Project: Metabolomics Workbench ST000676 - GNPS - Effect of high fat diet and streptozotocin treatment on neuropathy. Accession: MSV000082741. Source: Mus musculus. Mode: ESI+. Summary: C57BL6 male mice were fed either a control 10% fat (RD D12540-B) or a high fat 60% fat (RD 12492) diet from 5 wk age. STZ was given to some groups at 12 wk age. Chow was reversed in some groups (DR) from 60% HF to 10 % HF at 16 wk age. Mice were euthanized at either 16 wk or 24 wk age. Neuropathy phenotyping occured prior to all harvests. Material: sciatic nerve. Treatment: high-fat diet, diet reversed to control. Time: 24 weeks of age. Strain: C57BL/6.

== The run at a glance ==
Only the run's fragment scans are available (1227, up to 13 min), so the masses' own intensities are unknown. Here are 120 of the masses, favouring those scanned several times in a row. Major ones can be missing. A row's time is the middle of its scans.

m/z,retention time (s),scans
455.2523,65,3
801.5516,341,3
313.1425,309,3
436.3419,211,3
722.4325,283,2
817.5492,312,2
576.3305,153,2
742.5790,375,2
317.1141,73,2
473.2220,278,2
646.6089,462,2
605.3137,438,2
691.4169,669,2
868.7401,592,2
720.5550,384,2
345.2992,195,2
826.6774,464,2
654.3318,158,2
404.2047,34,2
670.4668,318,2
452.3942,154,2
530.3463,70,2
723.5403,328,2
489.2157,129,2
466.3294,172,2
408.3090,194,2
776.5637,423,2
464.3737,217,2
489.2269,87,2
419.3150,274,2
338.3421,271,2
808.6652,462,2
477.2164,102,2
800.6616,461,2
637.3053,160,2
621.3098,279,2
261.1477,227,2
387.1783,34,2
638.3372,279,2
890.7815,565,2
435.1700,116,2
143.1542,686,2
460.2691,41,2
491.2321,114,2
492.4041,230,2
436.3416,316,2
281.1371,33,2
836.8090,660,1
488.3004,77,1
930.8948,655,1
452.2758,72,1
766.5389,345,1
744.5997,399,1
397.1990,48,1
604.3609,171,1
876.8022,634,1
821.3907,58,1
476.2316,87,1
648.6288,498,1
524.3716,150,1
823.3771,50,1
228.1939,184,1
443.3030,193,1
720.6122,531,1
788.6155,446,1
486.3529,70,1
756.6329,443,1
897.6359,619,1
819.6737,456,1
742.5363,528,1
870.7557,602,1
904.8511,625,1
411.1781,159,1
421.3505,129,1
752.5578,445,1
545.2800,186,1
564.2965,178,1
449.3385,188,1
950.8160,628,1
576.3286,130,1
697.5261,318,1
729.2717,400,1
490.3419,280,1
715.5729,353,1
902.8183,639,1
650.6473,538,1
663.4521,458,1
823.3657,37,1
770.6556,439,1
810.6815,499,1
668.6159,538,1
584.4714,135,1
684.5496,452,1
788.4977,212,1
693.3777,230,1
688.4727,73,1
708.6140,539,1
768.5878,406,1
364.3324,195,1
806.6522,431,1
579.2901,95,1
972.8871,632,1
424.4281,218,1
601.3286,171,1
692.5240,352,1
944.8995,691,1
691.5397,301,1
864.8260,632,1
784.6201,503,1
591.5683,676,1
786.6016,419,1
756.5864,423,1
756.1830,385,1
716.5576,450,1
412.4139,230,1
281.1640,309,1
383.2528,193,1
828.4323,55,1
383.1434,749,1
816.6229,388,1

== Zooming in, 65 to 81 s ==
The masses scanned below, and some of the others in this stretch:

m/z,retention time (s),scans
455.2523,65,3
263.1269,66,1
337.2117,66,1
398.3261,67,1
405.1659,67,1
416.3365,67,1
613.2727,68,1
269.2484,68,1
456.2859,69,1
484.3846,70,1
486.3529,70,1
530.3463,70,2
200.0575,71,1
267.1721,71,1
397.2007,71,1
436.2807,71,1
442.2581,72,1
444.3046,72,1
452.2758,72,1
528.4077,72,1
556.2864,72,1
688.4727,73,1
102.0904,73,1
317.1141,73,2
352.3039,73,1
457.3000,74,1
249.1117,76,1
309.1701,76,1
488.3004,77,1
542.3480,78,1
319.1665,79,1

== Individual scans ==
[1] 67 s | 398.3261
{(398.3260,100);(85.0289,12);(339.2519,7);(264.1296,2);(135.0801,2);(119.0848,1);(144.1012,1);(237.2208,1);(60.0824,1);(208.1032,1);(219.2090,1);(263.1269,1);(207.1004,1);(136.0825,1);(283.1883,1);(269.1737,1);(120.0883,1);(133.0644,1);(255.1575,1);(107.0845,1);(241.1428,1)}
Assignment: [M+H]+ of CAR 16:1, C23H43NO4 (rule-based lipid annotation).
Assigned peaks:
85.0289 C4H5O2+
107.0845 C8H11+
119.0848 C9H11+
133.0644 C9H9O+
135.0801 C9H11O+
144.1012 C7H14NO2+
207.1004 C12H15O3+
219.2090 C16H27+ (loss of C7H17NO4)
237.2208 C16H29O+ (loss of C7H15NO3)
241.1428 C13H21O4+ (loss of C10H23N)
255.1575 C14H23O4+ (loss of C9H21N)
269.1737 C15H25O4+ (loss of C8H19N)
283.1883 C16H27O4+ (loss of C7H17N)
339.2519 C20H35O4+ (loss of C3H9N)
398.3260 C23H44NO4+ precursor

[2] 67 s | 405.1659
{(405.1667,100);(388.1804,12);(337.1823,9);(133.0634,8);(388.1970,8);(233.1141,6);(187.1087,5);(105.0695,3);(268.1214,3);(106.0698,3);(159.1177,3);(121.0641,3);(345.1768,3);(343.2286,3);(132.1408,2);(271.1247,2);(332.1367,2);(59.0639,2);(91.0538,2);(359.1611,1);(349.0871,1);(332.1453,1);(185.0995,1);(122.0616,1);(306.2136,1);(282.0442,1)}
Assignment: Ion formula C23H26NaO5+; adduct and structure open. This ion alone may not settle the call.

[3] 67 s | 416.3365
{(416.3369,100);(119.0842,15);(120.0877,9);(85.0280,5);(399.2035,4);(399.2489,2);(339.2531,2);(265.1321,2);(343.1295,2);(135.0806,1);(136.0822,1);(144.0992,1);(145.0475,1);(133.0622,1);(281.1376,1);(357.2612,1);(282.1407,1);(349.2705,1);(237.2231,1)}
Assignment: Ion formula C23H46NO5+; adduct and structure open. Estimated probability 0.93.
Assigned peaks:
85.0280 C4H5O2+
119.0842 C9H11+
135.0806 C9H11O+
339.2531 C20H35O4+
349.2705 C22H37O3+
357.2612 C20H37O5+ (loss of C3H9N)
416.3369 C23H46NO5+ precursor

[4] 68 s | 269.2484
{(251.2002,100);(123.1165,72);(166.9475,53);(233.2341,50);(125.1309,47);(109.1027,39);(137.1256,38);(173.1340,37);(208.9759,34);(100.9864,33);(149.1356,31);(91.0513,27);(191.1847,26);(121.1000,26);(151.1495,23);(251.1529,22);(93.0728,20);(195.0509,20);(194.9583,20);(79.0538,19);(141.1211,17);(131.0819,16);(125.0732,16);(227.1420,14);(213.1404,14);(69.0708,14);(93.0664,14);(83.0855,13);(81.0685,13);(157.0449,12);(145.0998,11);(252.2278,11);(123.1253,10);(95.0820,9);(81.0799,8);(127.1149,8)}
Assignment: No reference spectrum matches. No confident formula. Low-mass fragments fit 123.1165 C9H15+, 83.0855 C6H11+, 69.0708 C5H9+.

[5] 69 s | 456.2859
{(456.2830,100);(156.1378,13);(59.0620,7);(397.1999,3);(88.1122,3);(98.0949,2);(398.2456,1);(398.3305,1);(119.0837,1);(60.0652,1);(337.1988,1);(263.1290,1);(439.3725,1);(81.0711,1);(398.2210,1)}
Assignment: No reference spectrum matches. No confident formula. Low-mass fragments fit 98.0949 C6H12N+, 88.1122 C5H14N+.

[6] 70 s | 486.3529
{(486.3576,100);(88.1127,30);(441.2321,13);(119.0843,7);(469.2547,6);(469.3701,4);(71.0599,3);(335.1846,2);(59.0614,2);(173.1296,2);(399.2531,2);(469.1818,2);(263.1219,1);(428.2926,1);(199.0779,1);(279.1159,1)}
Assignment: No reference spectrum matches. No confident formula. Low-mass fragments fit 88.1127 C5H14N+, 71.0599 C3H7N2+.

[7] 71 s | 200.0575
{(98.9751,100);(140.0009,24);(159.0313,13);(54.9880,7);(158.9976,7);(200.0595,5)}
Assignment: Reads as calcium adduct ion (CaC7H14NO3+). Estimated probability 0.58.

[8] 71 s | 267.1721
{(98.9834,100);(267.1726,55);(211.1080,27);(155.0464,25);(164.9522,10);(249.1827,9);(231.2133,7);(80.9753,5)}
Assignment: Likely Tributyl phosphate, CCCCOP(=O)(OCCCC)OCCCC (C12H27O4P, [M+H]+). Estimated probability 0.72. Class: Organic phosphoric acids and derivatives. A better scan would help confirm this.
Possible structures for C12H27O4P [M+H]+ (probability):
0.72 Tributyl phosphate, CCCCOP(=O)(OCCCC)OCCCC
0.05 Triisobutyl phosphate, CC(C)COP(=O)(OCC(C)C)OCC(C)C
0.23 none of these
Assigned peaks:
98.9834 H4O4P+ (loss of C12H24)
155.0464 C4H12O4P+ (loss of C8H16)
211.1080 C8H20O4P+ (*OP(=O)(OCCCC)OCCCC)
267.1726 C12H28O4P+ precursor

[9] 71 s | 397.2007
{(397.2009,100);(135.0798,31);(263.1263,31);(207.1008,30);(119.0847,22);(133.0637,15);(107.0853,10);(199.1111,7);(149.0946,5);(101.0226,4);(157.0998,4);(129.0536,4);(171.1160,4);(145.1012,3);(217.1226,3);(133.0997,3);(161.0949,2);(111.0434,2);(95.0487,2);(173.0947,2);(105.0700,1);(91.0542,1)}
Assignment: Ion formula probably C24H29O5+. Estimated probability 0.58.
Possible structures for C24H30O6 [M+H-H2O]+ (probability):
0.10 Dimethyldibenzylidene sorbitol, Cc1ccc(C2OC3COC(c4ccc(C)c(C)c4)OC3C(C(O)CO)O2)cc1C
0.03 Cc1cc(C)cc(C2OC3COC(c4cc(C)cc(C)c4)OC3C(C(O)CO)O2)c1
0.87 none of these
Assigned peaks:
91.0542 C7H7+
95.0487 C6H7O+
101.0226 C4H5O3+
105.0700 C8H9+
107.0853 C8H11+
111.0434 C6H7O2+
119.0847 C9H11+
129.0536 C6H9O3+
133.0637 C9H9O+
133.0997 C10H13+
135.0798 C9H11O+
145.1012 C11H13+
149.0946 C10H13O+
157.0998 C12H13+
161.0949 C11H13O+
171.1160 C13H15+
173.0947 C12H13O+
199.1111 C14H15O+ (loss of C10H14O4)
207.1008 C12H15O3+ (loss of C12H14O2)
217.1226 C14H17O2+ (loss of C10H12O3)
263.1263 C15H19O4+ (loss of C9H10O)
397.2009 C24H29O5+ precursor

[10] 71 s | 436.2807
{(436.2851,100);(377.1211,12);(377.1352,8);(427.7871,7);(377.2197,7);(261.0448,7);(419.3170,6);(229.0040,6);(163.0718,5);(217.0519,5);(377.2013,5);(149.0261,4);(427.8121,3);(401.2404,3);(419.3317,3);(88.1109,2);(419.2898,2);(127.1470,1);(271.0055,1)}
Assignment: Comes out with scan 1, and the two masses fit one molecule, C23H43NO4, as [M+H]+ there and [M+K]+ here. From this scan alone: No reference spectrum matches. No confident formula. Precursor loses H2O + NH3 to 401.2404. Low-mass fragments fit 127.1470 C9H19+, 88.1109 C5H14N+.

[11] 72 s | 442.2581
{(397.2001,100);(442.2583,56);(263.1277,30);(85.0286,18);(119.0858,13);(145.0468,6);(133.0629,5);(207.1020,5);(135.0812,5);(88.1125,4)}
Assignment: Ion formula probably C26H36NO5+. This ion alone may not settle the call. Estimated probability 0.59.
Assigned peaks:
85.0286 C4H5O2+
88.1125 C5H14N+
119.0858 C9H11+
207.1020 C12H15O3+
263.1277 C15H19O4+ (loss of C11H17NO)
397.2001 C24H29O5+ (loss of C2H7N)
442.2583 C26H36NO5+ precursor

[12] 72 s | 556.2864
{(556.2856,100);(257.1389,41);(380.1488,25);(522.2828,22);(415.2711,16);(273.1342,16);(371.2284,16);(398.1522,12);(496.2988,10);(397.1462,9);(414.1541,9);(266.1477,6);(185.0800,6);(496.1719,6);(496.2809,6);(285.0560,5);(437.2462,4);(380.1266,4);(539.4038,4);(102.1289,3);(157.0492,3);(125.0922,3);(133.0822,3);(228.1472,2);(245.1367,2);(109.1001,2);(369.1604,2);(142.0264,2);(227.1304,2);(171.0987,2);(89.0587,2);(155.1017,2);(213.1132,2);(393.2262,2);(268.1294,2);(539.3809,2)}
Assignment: Ion formula probably C29H43NNaO8+. This ion alone may not settle the call. Estimated probability 0.71.
Assigned peaks:
109.1001 C8H13+
125.0922 C6H14NaO+
142.0264 C7H5NNaO+
157.0492 C7H9O4+
171.0987 C7H16NaO3+
185.0800 C9H13O4+
257.1389 C13H21O5+
268.1294 C15H19NNaO2+
285.0560 C10H14NaO8+
393.2262 C22H33O6+ (loss of C7H10NNaO2)
397.1462 C20H24NNaO6+•
415.2711 C25H37NO4+•
437.2462 C22H38NaO7+ (loss of C7H5NO)
496.2809 C28H41NaO6+•
556.2856 C29H43NNaO8+ precursor

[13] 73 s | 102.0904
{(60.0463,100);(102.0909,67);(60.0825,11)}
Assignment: Ion formula probably C5H12NO+.

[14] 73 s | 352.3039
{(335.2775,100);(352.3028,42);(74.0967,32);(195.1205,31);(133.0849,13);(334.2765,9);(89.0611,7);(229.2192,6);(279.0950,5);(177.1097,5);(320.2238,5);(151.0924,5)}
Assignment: Ion formula C18H42NO5+; adduct and structure open. Estimated probability 0.97. Class: Organooxygen compounds.
Assigned peaks:
195.1205 C8H19O5+ (loss of C10H23N)
335.2775 C18H39O5+ (loss of NH3)
352.3028 C18H42NO5+ precursor

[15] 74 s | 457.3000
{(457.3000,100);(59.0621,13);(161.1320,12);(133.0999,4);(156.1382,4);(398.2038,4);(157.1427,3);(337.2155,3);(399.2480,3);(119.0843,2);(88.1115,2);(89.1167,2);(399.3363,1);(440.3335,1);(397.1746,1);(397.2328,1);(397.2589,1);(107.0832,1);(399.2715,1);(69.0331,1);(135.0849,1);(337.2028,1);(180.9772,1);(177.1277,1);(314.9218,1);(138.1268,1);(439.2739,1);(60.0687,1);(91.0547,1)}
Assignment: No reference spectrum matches. No confident formula. Low-mass fragments fit 161.1320 C12H17+, 156.1382 C9H18NO+, 138.1268 C9H16N+, 88.1115 C5H14N+.

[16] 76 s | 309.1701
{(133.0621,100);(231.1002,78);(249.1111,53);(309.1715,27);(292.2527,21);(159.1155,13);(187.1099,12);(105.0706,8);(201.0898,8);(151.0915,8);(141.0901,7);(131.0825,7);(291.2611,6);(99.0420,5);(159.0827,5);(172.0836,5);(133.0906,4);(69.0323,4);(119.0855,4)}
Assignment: Ion formula probably C17H25O5+. A better scan would help confirm this. Estimated probability 0.73.
Assigned peaks:
69.0323 C4H5O+
105.0706 C8H9+
119.0855 C9H11+ (loss of C8H14O5)
141.0901 C8H13O2+ (loss of C9H12O3)
159.1155 C12H15+ (loss of C5H10O5)
187.1099 C13H15O+ (loss of C4H10O4)
231.1002 C14H15O3+
249.1111 C14H17O4+ (loss of C3H8O)
309.1715 C17H25O5+ precursor

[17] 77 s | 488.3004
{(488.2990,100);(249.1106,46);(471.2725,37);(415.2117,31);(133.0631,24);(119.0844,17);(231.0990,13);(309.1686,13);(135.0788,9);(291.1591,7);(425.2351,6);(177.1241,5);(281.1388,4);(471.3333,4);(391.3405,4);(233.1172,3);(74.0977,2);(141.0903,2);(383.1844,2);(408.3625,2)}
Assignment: Ion formula probably C28H42NO6+. Estimated probability 0.89.
Assigned peaks:
119.0844 C9H11+
133.0631 C9H9O+
135.0788 C9H11O+
141.0903 C8H13O2+
231.0990 C14H15O3+
233.1172 C14H17O3+
249.1106 C14H17O4+
281.1388 C15H21O5+
291.1591 C17H23O4+ (loss of C11H19NO2)
309.1686 C17H25O5+ (loss of C11H17NO)
415.2117 C24H31O6+ (loss of C4H11N)
471.2725 C28H39O6+ (loss of NH3)
488.2990 C28H42NO6+ precursor

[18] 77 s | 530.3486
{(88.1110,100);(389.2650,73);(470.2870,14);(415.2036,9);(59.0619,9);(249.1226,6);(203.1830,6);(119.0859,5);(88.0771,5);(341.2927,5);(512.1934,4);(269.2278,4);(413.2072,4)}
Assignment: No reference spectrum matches. No confident formula. Low-mass fragments fit 119.0859 C9H11+, 88.1110 C5H14N+.

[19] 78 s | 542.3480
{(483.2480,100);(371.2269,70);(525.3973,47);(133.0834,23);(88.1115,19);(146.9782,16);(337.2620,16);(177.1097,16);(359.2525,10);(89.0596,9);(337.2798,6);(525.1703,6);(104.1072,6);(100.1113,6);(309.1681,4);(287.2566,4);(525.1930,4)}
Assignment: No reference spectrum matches. No confident formula. Low-mass fragments fit 104.1072 C5H14NO+, 100.1113 C6H14N+, 89.0596 C4H9O2+, 88.1115 C5H14N+.

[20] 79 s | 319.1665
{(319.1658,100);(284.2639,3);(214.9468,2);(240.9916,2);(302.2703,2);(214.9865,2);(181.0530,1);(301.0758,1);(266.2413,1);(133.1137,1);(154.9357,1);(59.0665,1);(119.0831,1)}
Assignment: Ion formula C20H24NaO2+; adduct and structure open. This ion alone may not settle the call.

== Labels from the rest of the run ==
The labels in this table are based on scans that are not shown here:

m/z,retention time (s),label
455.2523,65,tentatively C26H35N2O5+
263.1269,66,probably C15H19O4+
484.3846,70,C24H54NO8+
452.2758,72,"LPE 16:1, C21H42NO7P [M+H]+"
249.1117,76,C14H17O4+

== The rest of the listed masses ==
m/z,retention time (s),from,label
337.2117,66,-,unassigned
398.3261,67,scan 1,"CAR 16:1, C23H43NO4 [M+H]+"
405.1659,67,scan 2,probably C23H26NaO5+
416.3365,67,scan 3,C23H46NO5+
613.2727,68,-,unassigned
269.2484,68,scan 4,unassigned
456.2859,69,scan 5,unassigned
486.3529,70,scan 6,unassigned
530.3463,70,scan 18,unassigned
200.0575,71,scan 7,probably a calcium adduct ion
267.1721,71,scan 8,"likely Tributyl phosphate, C12H27O4P [M+H]+, usually a lab contaminant"
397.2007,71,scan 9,tentatively C24H29O5+
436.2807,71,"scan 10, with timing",probably [M+K]+ of the molecule that gives 398.3261 (CAR 16:1)
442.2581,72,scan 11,tentatively C26H36NO5+
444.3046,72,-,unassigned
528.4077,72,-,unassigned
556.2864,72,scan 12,tentatively C29H43NNaO8+
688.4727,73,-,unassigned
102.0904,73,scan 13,tentatively C5H12NO+
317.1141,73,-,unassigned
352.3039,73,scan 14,C18H42NO5+
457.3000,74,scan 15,unassigned
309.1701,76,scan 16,tentatively C17H25O5+
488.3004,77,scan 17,tentatively C28H42NO6+
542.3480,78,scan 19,unassigned
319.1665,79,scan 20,probably C20H24NaO2+

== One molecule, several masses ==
- At 67 s, 2 masses probably come from one molecule, CAR 16:1 (C23H43NO4): 398.3261 [M+H]+ and 436.2807 [M+K]+.